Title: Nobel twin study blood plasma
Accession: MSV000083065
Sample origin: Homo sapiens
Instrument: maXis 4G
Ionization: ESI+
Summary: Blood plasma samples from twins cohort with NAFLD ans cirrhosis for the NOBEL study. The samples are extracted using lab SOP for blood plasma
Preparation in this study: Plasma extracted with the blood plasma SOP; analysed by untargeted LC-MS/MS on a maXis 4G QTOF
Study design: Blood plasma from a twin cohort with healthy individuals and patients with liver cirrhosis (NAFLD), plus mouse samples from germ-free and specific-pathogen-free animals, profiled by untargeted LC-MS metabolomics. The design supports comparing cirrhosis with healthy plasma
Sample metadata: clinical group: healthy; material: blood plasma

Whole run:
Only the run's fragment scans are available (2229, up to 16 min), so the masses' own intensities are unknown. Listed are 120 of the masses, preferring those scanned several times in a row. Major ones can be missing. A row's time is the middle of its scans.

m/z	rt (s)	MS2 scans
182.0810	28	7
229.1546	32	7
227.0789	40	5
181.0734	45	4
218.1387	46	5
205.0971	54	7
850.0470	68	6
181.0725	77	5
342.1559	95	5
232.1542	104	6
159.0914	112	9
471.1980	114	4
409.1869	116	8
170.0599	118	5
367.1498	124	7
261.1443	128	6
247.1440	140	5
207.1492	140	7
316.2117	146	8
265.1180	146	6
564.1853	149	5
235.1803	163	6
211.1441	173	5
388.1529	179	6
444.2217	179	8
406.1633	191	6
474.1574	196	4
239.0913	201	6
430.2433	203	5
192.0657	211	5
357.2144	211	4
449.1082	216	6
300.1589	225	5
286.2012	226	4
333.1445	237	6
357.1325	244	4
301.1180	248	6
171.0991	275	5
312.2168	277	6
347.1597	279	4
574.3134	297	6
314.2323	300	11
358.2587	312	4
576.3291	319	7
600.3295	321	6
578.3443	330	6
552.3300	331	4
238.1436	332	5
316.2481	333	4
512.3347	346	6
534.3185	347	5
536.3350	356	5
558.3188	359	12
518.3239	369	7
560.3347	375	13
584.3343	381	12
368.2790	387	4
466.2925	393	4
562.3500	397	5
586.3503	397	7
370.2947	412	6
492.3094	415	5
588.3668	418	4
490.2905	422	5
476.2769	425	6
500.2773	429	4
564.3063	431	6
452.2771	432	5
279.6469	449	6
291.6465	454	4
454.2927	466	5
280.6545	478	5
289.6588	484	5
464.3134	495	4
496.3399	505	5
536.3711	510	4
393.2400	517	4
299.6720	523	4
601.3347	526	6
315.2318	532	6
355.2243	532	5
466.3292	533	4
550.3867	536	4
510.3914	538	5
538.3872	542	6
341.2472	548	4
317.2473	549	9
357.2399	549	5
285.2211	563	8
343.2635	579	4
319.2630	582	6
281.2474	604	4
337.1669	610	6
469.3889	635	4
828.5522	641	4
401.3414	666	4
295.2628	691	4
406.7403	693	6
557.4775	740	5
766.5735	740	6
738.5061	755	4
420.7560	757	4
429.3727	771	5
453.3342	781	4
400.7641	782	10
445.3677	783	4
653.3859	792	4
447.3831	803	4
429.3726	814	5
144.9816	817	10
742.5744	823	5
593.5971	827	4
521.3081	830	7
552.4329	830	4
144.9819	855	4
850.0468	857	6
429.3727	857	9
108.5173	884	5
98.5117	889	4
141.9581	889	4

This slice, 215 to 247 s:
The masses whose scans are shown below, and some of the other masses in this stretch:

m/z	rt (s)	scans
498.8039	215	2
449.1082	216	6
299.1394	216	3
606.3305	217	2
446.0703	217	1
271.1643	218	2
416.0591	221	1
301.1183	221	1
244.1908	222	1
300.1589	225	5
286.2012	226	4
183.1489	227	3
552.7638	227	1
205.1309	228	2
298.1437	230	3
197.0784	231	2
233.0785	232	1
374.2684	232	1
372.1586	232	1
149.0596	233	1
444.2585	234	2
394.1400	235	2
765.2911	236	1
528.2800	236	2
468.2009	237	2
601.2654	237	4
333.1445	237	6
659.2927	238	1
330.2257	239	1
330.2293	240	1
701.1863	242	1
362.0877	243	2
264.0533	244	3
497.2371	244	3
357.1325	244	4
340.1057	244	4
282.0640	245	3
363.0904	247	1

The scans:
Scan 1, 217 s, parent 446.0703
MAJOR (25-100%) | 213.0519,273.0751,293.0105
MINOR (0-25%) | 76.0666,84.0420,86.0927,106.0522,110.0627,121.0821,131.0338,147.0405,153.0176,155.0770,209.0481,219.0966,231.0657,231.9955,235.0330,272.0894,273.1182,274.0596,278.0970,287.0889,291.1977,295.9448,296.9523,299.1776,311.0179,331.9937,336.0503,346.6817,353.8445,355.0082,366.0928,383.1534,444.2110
Low-mass fragments fit 153.0176 C7H5O4+, 131.0338 C5H7O4+.

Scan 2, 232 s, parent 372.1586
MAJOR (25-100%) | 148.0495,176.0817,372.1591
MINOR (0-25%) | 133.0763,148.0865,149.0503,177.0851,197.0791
Level 2: Trazodone | C19H22ClN5O | [M+H]+ | O=c1n(CCCN2CCN(c3cccc(Cl)c3)CC2)nc2ccccn12.
Assigned peaks:
- 133.0763: C8H9N2+
- 148.0495: C7H6N3O+ (piece *Cn1nc2ccccn2c1=O)
- 148.0865: C8H10N3+
- 176.0817: C9H10N3O+ (piece *CCCn1nc2ccccn2c1=O)
- 372.1591: precursor

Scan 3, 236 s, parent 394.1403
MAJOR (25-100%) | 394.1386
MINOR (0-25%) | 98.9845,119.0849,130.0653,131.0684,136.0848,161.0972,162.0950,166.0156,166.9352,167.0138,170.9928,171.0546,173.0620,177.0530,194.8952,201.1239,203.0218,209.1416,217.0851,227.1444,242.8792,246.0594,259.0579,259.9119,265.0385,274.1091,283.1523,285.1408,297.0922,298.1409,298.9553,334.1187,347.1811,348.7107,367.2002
Appears at about the same time as scan 2, and the two masses fit one molecule, C19H22ClN5O, as [M+H]+ there and [M+Na]+ here. So this ion is probably C19H22ClN5NaO+.

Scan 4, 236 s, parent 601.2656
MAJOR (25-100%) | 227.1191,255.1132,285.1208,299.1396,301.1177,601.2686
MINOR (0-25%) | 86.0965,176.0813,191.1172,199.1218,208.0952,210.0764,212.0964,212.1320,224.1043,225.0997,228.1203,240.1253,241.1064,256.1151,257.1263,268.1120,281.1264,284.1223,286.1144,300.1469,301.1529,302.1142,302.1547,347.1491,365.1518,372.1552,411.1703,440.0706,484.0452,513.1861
Low-mass fragments fit 86.0965 C5H12N+.

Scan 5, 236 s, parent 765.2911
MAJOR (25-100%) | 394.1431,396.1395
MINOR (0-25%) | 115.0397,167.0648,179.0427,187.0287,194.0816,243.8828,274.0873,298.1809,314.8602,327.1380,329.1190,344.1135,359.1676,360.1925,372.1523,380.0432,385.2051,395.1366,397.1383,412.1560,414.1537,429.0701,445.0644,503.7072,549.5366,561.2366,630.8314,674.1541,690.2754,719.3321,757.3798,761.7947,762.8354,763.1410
Comes out with scan 2, and together they fit one molecule, C19H22ClN5O, as [M+H]+ there and [2M+Na]+ here. Tentatively Trazodone, O=c1n(CCCN2CCN(c3cccc(Cl)c3)CC2)nc2ccccn12 (C19H22ClN5O, [2M+Na]+). This ion alone may not settle the call. (p = 0.50).
Assigned peaks:
- 274.0873: C12H18Cl2N3+
- 298.1809: C13H30Cl2N3+
- 329.1190: C10H14N10NaO2+
- 396.1395: C10H25Cl2N9NaO2+

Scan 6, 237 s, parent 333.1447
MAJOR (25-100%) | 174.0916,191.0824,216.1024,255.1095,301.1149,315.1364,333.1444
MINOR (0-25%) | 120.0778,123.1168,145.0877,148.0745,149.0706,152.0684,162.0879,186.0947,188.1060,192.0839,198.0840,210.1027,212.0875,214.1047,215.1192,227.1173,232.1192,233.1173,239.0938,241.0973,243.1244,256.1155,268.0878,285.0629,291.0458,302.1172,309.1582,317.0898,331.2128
Best ion formula, uncertain: C17H21N2O5+. A better scan would help confirm this. (p = 0.88).
Assigned peaks:
- 123.1168: C9H15+
- 145.0877: C10H11N+•
- 148.0745: C9H10NO+ (loss of C8H11NO4)
- 149.0706: C8H9N2O+ (loss of C9H12O4)
- 174.0916: C11H12NO+ (loss of C6H9NO4)
- 188.1060: C12H14NO+ (loss of C5H7NO4)
- 210.1027: C15H14O+•
- 216.1024: C13H14NO2+ (loss of C4H7NO3)
- 227.1173: C14H15N2O+ (loss of C3H6O4)
- 232.1192: C13H16N2O2+•
- 233.1173: C14H17O3+ (loss of C3H4N2O2)
- 239.0938: C15H13NO2+•
- 241.0973: C14H13N2O2+ (loss of C3H8O3)
- 243.1244: C15H17NO2+•
- 255.1095: C12H17NO5+•
- 333.1444: precursor

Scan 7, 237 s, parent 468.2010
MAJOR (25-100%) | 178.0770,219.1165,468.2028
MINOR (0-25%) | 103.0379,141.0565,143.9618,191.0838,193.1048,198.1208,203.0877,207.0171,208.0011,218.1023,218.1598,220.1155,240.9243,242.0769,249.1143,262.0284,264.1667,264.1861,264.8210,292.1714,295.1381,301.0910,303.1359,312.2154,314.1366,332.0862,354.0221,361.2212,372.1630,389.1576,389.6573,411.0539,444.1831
Ion formula C26H30NO7+; adduct and structure open. A better scan would help confirm this.

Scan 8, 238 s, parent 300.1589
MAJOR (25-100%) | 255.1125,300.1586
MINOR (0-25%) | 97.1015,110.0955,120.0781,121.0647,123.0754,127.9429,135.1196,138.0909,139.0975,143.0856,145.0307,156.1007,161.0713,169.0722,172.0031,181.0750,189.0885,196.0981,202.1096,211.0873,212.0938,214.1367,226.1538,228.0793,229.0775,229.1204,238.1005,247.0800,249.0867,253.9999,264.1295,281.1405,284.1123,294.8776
Low-mass fragments fit 143.0856 C11H11+, 139.0975 C6H11N4+, 138.0909 C8H12NO+, 121.0647 C8H9O+.

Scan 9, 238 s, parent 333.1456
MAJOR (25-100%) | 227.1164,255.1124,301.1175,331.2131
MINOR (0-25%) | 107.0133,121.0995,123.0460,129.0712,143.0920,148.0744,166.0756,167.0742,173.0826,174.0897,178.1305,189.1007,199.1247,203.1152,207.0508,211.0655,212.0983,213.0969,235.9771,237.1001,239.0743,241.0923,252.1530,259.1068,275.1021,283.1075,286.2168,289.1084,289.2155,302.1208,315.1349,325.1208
Mass differences fit H2O to 315.1349. Low-mass fragments fit 143.0920 C5H11N4O+.

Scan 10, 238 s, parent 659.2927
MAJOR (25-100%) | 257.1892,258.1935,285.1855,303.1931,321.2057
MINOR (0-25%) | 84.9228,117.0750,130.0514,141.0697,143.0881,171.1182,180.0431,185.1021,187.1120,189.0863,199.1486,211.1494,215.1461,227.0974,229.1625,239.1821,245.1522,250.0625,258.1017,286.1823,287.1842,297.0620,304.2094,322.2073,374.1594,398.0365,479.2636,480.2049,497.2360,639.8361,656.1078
Low-mass fragments fit 141.0697 C11H9+.

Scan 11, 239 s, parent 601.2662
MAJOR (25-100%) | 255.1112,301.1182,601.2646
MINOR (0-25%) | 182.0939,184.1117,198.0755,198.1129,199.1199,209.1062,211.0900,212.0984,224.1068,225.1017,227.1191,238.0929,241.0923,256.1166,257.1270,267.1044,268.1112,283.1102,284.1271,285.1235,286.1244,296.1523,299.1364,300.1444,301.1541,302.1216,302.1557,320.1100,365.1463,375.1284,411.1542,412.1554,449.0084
Likely formula C33H36N4O7 ([M+H]+, ion C33H37N4O7+). (p = 0.93).
Assigned peaks:
- 184.1117: C13H14N+
- 198.0755: C9H12NO4+
- 198.1129: C10H16NO3+
- 209.1062: C14H13N2+
- 224.1068: C15H14NO+
- 225.1017: C14H13N2O+
- 241.0923: C9H13N4O4+
- 257.1270: C15H17N2O2+
- 268.1112: C20H14N+
- 283.1102: C21H15O+
- 284.1271: C17H18NO3+
- 285.1235: C16H17N2O3+
- 299.1364: C14H21NO6+•
- 300.1444: C14H22NO6+
- 301.1182: C16H17N2O4+
- 301.1541: C17H21N2O3+
- 375.1284: C17H19N4O6+
- 411.1542: C22H23N2O6+ (loss of C11H14N2O)
- 601.2646: precursor

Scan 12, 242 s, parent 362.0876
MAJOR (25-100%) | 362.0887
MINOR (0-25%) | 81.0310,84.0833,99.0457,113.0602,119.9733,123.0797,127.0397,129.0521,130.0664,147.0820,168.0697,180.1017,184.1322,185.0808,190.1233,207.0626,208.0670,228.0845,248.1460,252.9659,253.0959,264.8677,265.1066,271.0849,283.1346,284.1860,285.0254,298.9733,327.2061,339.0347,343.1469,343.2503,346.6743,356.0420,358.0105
Ion formula C12H21NNaO8S+; adduct and structure open.

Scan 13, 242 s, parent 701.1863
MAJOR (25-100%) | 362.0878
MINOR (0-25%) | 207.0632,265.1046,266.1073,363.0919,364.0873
[2M+Na]+ of C12H21NO8S; a weak lead is topiramate, CC1(C)OC2COC3(COS(N)(=O)=O)OC(C)(C)OC3C2O1 or something close to it. This ion alone may not settle the call. (p = 0.52).
Assigned peaks:
- 207.0632: C9H12NaO4+

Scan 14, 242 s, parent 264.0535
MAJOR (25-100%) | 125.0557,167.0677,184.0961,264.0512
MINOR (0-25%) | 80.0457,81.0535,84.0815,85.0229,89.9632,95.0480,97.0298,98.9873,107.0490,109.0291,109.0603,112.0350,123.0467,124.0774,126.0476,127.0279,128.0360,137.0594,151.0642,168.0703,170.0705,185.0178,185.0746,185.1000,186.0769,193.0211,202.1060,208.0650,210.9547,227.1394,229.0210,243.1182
Best ion formula, uncertain: C9H14NO6S+.

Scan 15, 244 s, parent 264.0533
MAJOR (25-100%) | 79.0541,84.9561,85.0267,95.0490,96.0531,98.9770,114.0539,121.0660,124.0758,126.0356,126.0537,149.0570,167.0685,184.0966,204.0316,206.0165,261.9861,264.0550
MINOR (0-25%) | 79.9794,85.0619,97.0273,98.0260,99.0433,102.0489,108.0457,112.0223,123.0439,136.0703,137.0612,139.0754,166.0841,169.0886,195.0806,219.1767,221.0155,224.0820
Mass differences fit C2H4O2 to 204.0316, SO3 to 184.0966. Low-mass fragments fit 139.0754 C8H11O2+, 124.0758 C7H10NO+, 123.0439 C7H7O2+, 95.0490 C6H7O+, 79.0541 C6H7+.

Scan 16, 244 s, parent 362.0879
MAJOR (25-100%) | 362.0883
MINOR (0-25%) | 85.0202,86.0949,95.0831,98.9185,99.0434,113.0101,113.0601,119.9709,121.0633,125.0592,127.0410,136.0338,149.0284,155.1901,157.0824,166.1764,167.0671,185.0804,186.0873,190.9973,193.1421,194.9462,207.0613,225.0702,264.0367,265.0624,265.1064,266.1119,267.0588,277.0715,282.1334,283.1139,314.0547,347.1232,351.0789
Comes out with scan 13, and together they fit one molecule, C12H21NO8S, as [2M+Na]+ there and [M+Na]+ here. [M+Na]+ of C12H21NO8S; a weak lead is topiramate, CC1(C)OC2COC3(COS(N)(=O)=O)OC(C)(C)OC3C2O1 or something close to it.

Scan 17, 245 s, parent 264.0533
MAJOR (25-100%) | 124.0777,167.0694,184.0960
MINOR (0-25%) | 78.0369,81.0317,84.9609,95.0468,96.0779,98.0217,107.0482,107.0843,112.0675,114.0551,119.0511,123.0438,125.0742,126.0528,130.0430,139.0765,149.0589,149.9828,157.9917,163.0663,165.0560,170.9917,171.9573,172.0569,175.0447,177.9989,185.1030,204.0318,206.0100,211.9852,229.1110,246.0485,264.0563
Best ion formula, uncertain: C9H14NO6S+.

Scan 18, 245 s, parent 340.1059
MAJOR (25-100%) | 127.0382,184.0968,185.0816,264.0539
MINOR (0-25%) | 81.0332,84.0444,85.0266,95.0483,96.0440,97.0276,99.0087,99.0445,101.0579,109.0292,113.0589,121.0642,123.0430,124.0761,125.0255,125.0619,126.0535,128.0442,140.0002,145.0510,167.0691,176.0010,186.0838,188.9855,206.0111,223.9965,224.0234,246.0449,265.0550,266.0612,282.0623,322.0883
Comes out with scan 13, and together they fit one molecule, C12H21NO8S, as [2M+Na]+ there and [M+H]+ here. [M+H]+ of C12H21NO8S: topiramate, CC1(C)OC2COC3(COS(N)(=O)=O)OC(C)(C)OC3C2O1, or an isomer much like it. (p = 0.98).
Assigned peaks:
- 81.0332: C5H5O+
- 84.0444: C4H6NO+
- 95.0483: C6H7O+
- 97.0276: C5H5O2+
- 99.0445: C5H7O2+
- 113.0589: C6H9O2+
- 124.0761: C7H10NO+
- 127.0382: C6H7O3+
- 167.0691: C9H11O3+
- 176.0010: C5H6NO4S+ (loss of C7H16O4)
- 184.0968: C9H14NO3+ (loss of C3H8O5S)
- 206.0111: C6H8NO5S+ (loss of C6H14O3)
- 264.0539: C9H14NO6S+ (loss of C3H8O2)
Chance of each structure for C12H21NO8S [M+H]+:
- topiramate, CC1(C)OC2COC3(COS(N)(=O)=O)OC(C)(C)OC3C2O1 0.42
- CC1(C)OC2CC3OC(C)(C)OC3(COS(N)(=O)=O)OC2O1 0.07
- CCC1OC2COC3(COS(N)(=O)=O)OC(C)(C)OC3C2O1 0.04
- CC1(C)OC2COC3(COC(C)(C)O3)C(OS(N)(=O)=O)C2O1 0.04
- CC1(C)OCC(C2OC3OC(C)(C)OC3C2OS(N)(=O)=O)O1 0.04
- something else 0.39

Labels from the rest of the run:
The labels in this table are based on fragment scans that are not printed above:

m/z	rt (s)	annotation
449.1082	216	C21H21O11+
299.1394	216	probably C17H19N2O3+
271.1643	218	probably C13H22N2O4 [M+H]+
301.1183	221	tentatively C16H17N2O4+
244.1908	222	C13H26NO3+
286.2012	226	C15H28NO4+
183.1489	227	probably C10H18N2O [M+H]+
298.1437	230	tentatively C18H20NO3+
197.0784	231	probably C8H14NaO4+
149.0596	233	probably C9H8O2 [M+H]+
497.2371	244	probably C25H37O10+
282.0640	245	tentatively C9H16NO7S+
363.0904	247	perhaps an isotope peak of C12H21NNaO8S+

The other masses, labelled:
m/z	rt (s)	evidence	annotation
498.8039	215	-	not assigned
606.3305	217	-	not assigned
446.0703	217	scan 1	not assigned
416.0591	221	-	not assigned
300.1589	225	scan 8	not assigned
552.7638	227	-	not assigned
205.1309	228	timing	probably [M+Na]+ of the molecule that gives 183.1489 (C10H18N2O)
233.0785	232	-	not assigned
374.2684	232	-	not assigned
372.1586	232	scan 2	putatively Trazodone, C19H22ClN5O [M+H]+
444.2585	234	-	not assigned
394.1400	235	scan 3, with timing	probably [M+Na]+ of the molecule that gives 372.1586 (putatively Trazodone)
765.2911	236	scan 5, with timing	probably [2M+Na]+ of the molecule that gives 372.1586 (putatively Trazodone)
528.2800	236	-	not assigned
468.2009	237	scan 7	probably C26H30NO7+
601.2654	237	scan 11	probably C33H36N4O7 [M+H]+
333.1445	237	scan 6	tentatively C17H21N2O5+
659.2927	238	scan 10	not assigned
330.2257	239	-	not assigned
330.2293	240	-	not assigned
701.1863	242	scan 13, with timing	probably [2M+Na]+ of the molecule that gives 340.1057 (topiramate or an isomer)
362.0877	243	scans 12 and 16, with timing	probably [M+Na]+ of the molecule that gives 340.1057 (topiramate or an isomer)
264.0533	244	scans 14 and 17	tentatively C9H14NO6S+
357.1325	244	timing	probably [M+NH4]+ of the molecule that gives 340.1057 (topiramate or an isomer)
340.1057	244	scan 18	topiramate or an isomer, C12H21NO8S [M+H]+

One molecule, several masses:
- At 227 s, 2 masses probably come from one molecule, C10H18N2O: 183.1489 [M+H]+ and 205.1309 [M+Na]+.
- At 232 s, 3 masses probably come from one molecule, putatively Trazodone (C19H22ClN5O): 372.1586 [M+H]+, 394.1400 [M+Na]+ and 765.2911 [2M+Na]+.
- At 244 s, 4 masses probably come from one molecule, topiramate or an isomer (C12H21NO8S): 340.1057 [M+H]+, 362.0877 [M+Na]+, 357.1325 [M+NH4]+ and 701.1863 [2M+Na]+.